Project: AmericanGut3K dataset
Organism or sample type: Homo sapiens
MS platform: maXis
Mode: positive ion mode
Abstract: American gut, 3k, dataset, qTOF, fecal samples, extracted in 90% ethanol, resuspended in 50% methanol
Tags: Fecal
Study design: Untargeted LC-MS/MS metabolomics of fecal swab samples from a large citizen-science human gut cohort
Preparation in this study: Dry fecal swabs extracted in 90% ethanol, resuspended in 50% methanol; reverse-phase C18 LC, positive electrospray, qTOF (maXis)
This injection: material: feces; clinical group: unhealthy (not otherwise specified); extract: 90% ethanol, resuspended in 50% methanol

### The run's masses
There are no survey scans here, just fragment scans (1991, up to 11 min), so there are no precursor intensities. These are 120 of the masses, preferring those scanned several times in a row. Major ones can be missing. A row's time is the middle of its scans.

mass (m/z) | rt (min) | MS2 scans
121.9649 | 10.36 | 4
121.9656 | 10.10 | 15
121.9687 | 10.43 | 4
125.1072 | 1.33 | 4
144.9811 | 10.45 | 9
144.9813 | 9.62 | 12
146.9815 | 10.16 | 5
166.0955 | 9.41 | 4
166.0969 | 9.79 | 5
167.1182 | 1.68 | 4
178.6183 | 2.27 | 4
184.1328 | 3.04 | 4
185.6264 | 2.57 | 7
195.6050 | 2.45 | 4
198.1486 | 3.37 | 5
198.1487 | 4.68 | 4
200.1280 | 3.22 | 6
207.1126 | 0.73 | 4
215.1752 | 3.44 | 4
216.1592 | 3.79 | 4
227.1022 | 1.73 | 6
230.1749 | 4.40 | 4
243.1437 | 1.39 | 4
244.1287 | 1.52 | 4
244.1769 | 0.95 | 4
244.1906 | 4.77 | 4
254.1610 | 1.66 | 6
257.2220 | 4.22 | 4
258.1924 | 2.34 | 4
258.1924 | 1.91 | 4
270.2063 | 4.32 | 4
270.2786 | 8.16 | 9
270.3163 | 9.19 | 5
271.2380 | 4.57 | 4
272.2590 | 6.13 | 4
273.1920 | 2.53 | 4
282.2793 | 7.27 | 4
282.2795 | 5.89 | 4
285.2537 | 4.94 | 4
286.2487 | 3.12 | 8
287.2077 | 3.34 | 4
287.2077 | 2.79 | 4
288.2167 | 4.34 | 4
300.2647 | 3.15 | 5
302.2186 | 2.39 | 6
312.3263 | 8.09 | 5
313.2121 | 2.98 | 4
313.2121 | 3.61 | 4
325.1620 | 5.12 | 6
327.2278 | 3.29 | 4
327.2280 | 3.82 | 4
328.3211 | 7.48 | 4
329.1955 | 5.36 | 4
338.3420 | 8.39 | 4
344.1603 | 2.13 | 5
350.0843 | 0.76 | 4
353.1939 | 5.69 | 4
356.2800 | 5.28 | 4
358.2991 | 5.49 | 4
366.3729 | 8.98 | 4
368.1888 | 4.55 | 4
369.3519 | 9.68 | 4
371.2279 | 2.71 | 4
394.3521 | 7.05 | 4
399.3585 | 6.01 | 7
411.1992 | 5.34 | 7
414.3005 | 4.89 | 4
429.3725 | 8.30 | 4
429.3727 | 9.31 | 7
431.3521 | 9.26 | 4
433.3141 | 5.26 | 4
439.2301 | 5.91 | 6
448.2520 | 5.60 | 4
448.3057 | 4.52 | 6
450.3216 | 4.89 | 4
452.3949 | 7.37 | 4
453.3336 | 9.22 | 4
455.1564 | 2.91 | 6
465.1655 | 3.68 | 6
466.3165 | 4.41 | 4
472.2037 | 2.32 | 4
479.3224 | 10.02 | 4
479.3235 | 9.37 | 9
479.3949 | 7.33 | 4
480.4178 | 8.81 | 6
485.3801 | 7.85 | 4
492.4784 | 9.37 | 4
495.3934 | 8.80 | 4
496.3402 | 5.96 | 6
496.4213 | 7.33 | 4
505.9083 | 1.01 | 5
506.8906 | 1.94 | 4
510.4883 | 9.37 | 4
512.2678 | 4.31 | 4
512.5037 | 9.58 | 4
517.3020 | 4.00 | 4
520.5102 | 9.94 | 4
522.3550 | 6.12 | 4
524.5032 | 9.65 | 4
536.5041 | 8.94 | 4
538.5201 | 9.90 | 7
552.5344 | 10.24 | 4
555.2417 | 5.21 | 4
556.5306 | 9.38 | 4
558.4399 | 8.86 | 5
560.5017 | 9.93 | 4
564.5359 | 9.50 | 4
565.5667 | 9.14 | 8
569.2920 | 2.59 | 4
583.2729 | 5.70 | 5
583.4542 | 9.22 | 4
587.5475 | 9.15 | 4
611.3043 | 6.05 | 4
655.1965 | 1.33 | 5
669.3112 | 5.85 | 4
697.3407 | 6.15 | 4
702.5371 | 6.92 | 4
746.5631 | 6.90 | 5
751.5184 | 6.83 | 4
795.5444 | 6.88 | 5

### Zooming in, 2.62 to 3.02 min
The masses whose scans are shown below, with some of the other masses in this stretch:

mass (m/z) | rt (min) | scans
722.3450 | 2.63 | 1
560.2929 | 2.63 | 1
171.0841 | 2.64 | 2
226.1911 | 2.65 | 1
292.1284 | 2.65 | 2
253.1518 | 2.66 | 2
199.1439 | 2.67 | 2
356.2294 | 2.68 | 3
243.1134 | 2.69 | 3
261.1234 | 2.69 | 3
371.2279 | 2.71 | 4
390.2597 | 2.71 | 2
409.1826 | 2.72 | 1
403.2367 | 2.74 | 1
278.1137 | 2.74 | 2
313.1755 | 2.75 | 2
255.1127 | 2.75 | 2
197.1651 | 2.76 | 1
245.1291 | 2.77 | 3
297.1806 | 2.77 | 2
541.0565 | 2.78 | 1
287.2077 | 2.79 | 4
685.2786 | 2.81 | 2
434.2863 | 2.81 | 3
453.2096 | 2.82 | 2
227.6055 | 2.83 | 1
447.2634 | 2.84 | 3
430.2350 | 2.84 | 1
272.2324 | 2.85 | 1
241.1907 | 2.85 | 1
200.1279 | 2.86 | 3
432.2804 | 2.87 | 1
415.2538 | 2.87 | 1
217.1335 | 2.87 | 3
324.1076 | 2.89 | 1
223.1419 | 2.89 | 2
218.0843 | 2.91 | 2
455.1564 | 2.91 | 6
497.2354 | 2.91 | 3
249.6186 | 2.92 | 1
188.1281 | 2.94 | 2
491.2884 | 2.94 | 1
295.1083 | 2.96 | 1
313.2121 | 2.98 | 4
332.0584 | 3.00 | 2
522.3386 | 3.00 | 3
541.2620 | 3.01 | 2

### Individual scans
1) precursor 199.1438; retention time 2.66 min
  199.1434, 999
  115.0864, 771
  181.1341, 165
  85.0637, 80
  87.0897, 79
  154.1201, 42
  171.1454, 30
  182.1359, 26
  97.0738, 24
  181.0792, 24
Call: Ion C10H19N2O2+, likely [M+H]+ of C10H18N2O2; structure open. A better scan would help confirm this. Estimated probability 0.77.
Peak assignments:
m/z 85.0637 C5H9O+ (loss of C5H10N2O)
m/z 115.0864 C5H11N2O+ (loss of C5H8O)
m/z 199.1434 precursor

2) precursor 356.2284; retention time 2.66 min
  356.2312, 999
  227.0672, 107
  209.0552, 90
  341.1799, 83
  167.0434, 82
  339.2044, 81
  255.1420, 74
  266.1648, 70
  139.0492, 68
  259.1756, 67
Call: Low-mass fragments fit 139.0492 C6H7N2O2+.

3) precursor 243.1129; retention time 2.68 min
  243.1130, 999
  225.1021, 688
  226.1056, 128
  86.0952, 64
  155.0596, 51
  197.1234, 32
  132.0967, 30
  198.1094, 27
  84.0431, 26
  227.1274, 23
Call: Ion C14H15N2O2+, likely [M+H]+ of C14H14N2O2; structure open. A better scan would help confirm this. Estimated probability 0.87.
Peak assignments:
m/z 155.0596 C10H7N2+ (loss of C4H8O2)
m/z 225.1021 C14H13N2O+ (loss of H2O)
m/z 243.1130 precursor

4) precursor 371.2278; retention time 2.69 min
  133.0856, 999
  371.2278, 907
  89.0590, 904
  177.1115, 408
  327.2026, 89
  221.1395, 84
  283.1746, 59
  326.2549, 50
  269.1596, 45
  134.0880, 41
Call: Octaethylene glycol, OCCOCCOCCOCCOCCOCCOCCOCCO; C16H34O9, [M+H]+. No standard was run. Estimated probability 0.90. Likely class: Organooxygen compounds.
Peak assignments:
m/z 89.0590 C4H9O2+ (*CCOCCO)
m/z 133.0856 C6H13O3+ (*CCOCCOCCO)
m/z 177.1115 C8H17O4+ (*CCOCCOCCOCCO)
m/z 269.1596 C11H25O7+ (loss of C5H10O2)
m/z 283.1746 C12H27O7+ (*OCCOCCOCCOCCOCCOCCO)
Ranked candidates for C16H34O9 [M+H]+:
Octaethylene glycol, OCCOCCOCCOCCOCCOCCOCCOCCO (0.90)
other (0.10)

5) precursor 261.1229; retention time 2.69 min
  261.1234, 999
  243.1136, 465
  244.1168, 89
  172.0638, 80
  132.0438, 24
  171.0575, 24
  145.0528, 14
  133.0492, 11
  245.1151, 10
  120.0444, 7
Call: Ion formula probably C14H17N2O3+. Another ion of the same compound would help confirm this.

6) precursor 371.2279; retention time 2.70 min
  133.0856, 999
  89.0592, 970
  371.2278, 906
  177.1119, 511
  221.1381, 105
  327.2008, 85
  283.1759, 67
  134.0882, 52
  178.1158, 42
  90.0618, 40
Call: The ion is C16H35O9+. Estimated probability 0.99. Likely class: Organooxygen compounds.
Peak assignments:
m/z 89.0592 C4H9O2+
m/z 133.0856 C6H13O3+
m/z 177.1119 C8H17O4+ (loss of C8H18O5)
m/z 221.1381 C10H21O5+ (loss of C6H14O4)
m/z 327.2008 C14H31O8+ (loss of C2H4O)
m/z 371.2278 precursor

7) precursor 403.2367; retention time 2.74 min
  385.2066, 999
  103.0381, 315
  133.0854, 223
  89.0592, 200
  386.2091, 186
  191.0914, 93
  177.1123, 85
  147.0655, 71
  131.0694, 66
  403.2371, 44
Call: Probably not a sample metabolite as such: magnesium adduct ion, MgC14H36N4O6Na+. Estimated probability 0.73.

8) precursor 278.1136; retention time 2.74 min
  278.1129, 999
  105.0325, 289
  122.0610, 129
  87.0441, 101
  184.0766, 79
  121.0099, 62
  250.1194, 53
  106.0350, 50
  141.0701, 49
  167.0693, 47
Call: Low-mass fragments fit 141.0701 C11H9+, 87.0441 C4H7O2+.

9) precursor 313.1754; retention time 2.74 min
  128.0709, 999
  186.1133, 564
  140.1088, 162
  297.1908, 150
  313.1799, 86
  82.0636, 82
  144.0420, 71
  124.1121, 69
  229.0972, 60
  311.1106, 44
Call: Low-mass fragments fit 128.0709 C6H10NO2+, 124.1121 C8H14N+.

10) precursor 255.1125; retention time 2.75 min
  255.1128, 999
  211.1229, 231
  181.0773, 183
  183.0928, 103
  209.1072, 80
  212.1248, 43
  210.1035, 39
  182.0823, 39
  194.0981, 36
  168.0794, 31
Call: Precursor loses CO2 to 211.1229, CH2O2 to 209.1072.

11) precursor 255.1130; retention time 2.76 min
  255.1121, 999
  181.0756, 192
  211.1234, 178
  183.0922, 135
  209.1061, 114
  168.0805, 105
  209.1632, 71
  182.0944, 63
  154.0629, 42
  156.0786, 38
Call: Precursor loses CO2 to 211.1234, CH2O2 to 209.1061.

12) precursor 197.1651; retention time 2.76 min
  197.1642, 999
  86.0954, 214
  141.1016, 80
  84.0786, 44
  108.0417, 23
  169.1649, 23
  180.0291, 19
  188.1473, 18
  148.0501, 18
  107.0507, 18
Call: Ion C11H21N2O+, likely [M+H]+ of C11H20N2O; structure open. Estimated probability 0.82. Likely class: Carboxylic acids and derivatives.
Peak assignments:
m/z 86.0954 C5H12N+ (loss of C6H9NO)
m/z 141.1016 C7H13N2O+ (loss of C4H8)
m/z 197.1642 precursor

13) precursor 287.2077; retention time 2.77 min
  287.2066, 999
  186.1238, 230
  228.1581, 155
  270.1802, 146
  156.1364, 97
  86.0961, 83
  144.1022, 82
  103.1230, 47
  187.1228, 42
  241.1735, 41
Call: Ion C13H27N4O3+, likely [M+H]+ of C13H26N4O3; structure open. A better scan would help confirm this. Estimated probability 0.73.
Peak assignments:
m/z 86.0961 C5H12N+
m/z 103.1230 C5H15N2+ (loss of C8H12N2O3)
m/z 144.1022 C7H14NO2+ (loss of C6H13N3O)
m/z 186.1238 C8H16N3O2+ (loss of C5H11NO)
m/z 187.1228 C12H15N2+
m/z 228.1581 C12H22NO3+ (loss of CH5N3)
m/z 270.1802 C13H24N3O3+ (loss of NH3)
m/z 287.2066 precursor

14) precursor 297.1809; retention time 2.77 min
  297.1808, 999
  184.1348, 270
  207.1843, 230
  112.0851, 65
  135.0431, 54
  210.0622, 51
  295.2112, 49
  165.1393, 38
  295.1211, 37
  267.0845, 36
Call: Precursor loses C5H8O4 to 165.1393.

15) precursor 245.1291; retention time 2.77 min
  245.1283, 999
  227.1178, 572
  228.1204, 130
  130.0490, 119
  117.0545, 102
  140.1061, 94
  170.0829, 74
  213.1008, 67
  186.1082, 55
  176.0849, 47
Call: Ion formula probably C14H17N2O2+. Estimated probability 0.82.
Peak assignments:
m/z 140.1061 C8H14NO+ (loss of C6H3NO)
m/z 170.0829 C11H10N2+•
m/z 213.1008 C13H13N2O+ (loss of CH4O)
m/z 227.1178 C14H15N2O+ (loss of H2O)
m/z 245.1283 precursor

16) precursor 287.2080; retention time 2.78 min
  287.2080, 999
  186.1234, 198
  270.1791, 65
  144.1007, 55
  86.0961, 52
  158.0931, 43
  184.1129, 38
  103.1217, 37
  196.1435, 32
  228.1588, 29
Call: Ion formula probably C13H27N4O3+. Estimated probability 0.59.
Peak assignments:
m/z 86.0961 C5H12N+
m/z 103.1217 C5H15N2+ (loss of C8H12N2O3)
m/z 144.1007 C7H14NO2+ (loss of C6H13N3O)
m/z 186.1234 C8H16N3O2+ (loss of C5H11NO)
m/z 196.1435 C10H18N3O+ (loss of C3H9NO2)
m/z 228.1588 C12H22NO3+ (loss of CH5N3)
m/z 270.1791 C13H24N3O3+ (loss of NH3)
m/z 287.2080 precursor

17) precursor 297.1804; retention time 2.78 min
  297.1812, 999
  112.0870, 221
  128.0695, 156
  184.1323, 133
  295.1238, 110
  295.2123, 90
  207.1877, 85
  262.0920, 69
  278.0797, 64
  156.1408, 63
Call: Ion formula probably C15H25N2O4+. Another ion of the same compound would help confirm this.

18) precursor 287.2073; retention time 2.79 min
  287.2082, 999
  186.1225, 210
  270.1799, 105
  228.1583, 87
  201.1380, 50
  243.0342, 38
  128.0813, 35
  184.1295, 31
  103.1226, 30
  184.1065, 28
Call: Ion C13H27N4O3+, likely [M+H]+ of C13H26N4O3; structure open. Estimated probability 0.79. Likely class: Carboxylic acids and derivatives.
Peak assignments:
m/z 103.1226 C5H15N2+ (loss of C8H12N2O3)
m/z 128.0813 C5H10N3O+ (loss of C8H17NO2)
m/z 184.1065 C8H14N3O2+ (loss of C5H13NO)
m/z 186.1225 C8H16N3O2+ (loss of C5H11NO)
m/z 228.1583 C12H22NO3+ (loss of CH5N3)
m/z 270.1799 C13H24N3O3+ (loss of NH3)
m/z 287.2082 precursor

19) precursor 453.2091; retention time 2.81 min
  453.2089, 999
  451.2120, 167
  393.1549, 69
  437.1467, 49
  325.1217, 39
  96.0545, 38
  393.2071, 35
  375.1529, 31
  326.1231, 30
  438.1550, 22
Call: Ion formula probably C24H31F2O6+. A better scan would help confirm this.

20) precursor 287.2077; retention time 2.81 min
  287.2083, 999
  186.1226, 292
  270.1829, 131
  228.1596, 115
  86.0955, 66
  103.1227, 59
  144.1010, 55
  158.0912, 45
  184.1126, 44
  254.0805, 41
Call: Ion formula probably C13H27N4O3+. Estimated probability 0.59.
Peak assignments:
m/z 86.0955 C5H12N+
m/z 103.1227 C5H15N2+ (loss of C8H12N2O3)
m/z 144.1010 C7H14NO2+ (loss of C6H13N3O)
m/z 158.0912 C6H12N3O2+ (loss of C7H15NO)
m/z 186.1226 C8H16N3O2+ (loss of C5H11NO)
m/z 228.1596 C12H22NO3+ (loss of CH5N3)
m/z 287.2083 precursor

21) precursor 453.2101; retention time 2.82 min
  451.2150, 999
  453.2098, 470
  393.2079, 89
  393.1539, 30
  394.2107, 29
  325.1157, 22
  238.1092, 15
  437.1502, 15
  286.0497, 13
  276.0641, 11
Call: Ion formula probably C24H31F2O6+. A better scan would help confirm this. Some main peaks are unassigned, so the spectrum may be mixed.

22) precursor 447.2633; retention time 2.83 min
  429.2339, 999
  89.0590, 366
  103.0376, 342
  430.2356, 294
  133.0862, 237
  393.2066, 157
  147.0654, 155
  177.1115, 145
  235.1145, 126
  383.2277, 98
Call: Low-mass fragments fit 133.0862 C6H13O3+, 89.0590 C4H9O2+.

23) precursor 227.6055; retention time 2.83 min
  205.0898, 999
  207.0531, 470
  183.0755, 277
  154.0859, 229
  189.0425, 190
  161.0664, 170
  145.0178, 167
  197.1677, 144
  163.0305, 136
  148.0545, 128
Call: No confident match or formula.

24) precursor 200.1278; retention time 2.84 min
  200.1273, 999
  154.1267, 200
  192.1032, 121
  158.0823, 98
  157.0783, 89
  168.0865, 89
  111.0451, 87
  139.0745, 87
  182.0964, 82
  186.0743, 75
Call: Ion formula probably C10H18NO3+.

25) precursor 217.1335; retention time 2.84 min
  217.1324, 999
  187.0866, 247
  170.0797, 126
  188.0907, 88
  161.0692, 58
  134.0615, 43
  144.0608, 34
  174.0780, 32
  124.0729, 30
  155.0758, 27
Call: Ion C13H17N2O+, likely [M+H]+ of C13H16N2O; structure open.

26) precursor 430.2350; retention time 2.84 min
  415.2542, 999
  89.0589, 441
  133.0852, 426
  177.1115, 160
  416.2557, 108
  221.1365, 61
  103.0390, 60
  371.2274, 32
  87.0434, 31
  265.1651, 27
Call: Low-mass fragments fit 103.0390 C4H7O3+, 89.0589 C4H9O2+.

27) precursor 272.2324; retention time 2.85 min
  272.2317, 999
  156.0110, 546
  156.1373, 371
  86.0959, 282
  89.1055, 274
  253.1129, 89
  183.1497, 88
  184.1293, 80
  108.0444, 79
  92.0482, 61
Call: Low-mass fragments fit 86.0959 C5H12N+.

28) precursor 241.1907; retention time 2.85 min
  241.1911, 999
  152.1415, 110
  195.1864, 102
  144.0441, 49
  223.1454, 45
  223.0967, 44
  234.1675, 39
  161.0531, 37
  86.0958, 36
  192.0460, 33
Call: Ion formula probably C13H25N2O2+. This spectrum alone may not be enough to confirm it.

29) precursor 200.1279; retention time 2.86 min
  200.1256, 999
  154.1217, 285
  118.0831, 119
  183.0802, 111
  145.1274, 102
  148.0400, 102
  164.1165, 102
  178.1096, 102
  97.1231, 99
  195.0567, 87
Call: The ion is C10H18NO3+.

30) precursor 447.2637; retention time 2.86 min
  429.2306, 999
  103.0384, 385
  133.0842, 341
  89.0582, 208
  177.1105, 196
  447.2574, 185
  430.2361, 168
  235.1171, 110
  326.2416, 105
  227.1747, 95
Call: Low-mass fragments fit 103.0384 C4H7O3+.

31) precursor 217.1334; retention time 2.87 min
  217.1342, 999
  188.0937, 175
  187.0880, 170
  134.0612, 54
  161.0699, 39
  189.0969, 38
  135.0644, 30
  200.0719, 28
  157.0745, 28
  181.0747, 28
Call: Ion C13H17N2O+, likely [M+H]+ of C13H16N2O; structure open.

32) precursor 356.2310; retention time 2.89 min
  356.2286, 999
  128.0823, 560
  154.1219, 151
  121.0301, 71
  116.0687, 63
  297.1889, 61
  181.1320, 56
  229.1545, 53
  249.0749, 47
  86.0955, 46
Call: Low-mass fragments fit 86.0955 C5H12N+.

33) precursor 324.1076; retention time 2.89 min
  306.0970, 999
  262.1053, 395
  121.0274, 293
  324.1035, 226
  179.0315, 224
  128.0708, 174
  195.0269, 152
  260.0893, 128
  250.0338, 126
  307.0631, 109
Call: Precursor loses H2O to 306.0970, C8H13NO5 to 121.0274. Low-mass fragments fit 128.0708 C6H10NO2+.

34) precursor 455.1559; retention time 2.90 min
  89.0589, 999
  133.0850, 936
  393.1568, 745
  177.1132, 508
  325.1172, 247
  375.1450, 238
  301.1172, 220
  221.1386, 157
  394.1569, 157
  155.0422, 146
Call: Low-mass fragments fit 89.0589 C4H9O2+.

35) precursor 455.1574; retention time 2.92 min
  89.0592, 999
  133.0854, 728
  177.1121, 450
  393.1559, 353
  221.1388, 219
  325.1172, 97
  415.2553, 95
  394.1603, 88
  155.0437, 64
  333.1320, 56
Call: Ion C20H20FN8O4+; neutral C20H19FN8O4, RDBE 15; structure open.
Peak assignments:
m/z 155.0437 C6H7N2O3+
m/z 393.1559 C19H18FN8O+ (loss of CH2O3)

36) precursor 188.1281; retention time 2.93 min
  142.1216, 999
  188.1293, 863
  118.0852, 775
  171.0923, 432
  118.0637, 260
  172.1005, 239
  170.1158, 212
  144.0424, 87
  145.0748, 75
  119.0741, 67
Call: Ion C9H18NO3+, likely [M+H]+ of C9H17NO3; structure open. A better scan would help confirm this. Estimated probability 0.83.
Peak assignments:
m/z 118.0852 C5H12NO2+ (loss of C4H6O)
m/z 142.1216 C8H16NO+ (loss of CH2O2)
m/z 188.1293 precursor

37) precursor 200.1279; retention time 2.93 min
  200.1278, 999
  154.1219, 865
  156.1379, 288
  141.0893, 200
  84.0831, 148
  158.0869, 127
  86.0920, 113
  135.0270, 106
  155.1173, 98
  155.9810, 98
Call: The ion is C10H18NO3+.

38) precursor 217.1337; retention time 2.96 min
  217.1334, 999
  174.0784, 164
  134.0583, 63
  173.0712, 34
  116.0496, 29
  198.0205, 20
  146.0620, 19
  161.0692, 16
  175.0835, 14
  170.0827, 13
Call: Ion C13H17N2O+, likely [M+H]+ of C13H16N2O; structure open. Estimated probability 0.83.
Peak assignments:
m/z 116.0496 C8H6N+ (loss of C5H11NO)
m/z 173.0712 C10H9N2O+ (loss of C3H8)
m/z 174.0784 C10H10N2O+•
m/z 217.1334 precursor

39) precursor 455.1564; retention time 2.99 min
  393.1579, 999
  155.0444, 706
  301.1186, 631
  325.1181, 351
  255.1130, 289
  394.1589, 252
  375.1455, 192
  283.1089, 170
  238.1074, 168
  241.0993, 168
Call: Ranked ion formulas (unconfirmed): C20H28N2O8P+ 0.37. Low-mass fragments fit 155.0444 C6H7N2O3+.

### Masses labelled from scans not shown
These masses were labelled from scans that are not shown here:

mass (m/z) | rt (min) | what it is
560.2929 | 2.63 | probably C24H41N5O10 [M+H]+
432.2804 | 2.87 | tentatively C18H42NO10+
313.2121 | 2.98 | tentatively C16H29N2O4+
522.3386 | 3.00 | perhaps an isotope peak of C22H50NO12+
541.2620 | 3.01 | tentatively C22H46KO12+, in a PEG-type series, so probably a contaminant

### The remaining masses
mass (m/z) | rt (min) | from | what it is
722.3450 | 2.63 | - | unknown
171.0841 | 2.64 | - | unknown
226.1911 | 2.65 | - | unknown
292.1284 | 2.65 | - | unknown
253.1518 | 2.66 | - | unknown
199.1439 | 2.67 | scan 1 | probably C10H18N2O2 [M+H]+
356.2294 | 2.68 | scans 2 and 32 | unknown
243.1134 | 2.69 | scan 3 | probably C14H14N2O2 [M+H]+
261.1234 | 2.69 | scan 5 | tentatively C14H17N2O3+
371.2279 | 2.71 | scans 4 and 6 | Octaethylene glycol, C16H34O9 [M+H]+, usually a lab contaminant
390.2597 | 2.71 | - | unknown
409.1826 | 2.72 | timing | probably [M+K]+ of the molecule that gives 371.2279 (Octaethylene glycol), usually a lab contaminant
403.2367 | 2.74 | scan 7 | probably a magnesium adduct ion
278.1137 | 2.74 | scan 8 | unknown
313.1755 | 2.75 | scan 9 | unknown
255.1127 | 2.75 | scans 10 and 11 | unknown
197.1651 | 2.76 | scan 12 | probably C11H20N2O [M+H]+
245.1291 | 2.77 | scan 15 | tentatively C14H17N2O2+
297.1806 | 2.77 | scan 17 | tentatively C15H25N2O4+
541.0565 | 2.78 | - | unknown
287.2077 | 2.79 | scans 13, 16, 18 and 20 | probably C13H26N4O3 [M+H]+
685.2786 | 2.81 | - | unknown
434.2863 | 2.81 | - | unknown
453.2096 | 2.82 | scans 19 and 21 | tentatively C24H31F2O6+, in a PEG-type series, so probably a contaminant
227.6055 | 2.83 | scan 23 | unknown
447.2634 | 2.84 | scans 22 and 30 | unknown
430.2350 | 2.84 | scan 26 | unknown
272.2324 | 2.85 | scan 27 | unknown
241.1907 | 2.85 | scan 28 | tentatively C13H25N2O2+
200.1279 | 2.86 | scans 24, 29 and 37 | tentatively C10H18NO3+
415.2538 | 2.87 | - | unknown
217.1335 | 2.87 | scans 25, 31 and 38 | probably C13H16N2O [M+H]+
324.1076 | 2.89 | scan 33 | unknown
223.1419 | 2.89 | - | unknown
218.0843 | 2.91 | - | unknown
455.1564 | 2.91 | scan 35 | C20H20FN8O4+
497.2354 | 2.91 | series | probably an ethoxylated polymer, one of a series 44.026 Da apart in neutral mass
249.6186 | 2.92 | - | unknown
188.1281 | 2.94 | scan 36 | probably C9H17NO3 [M+H]+
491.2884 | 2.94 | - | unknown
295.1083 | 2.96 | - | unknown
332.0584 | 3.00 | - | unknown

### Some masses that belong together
- At 2.71 min, 2 masses probably come from one molecule, Octaethylene glycol (C16H34O9), usually a lab contaminant: 371.2279 [M+H]+ and 409.1826 [M+K]+.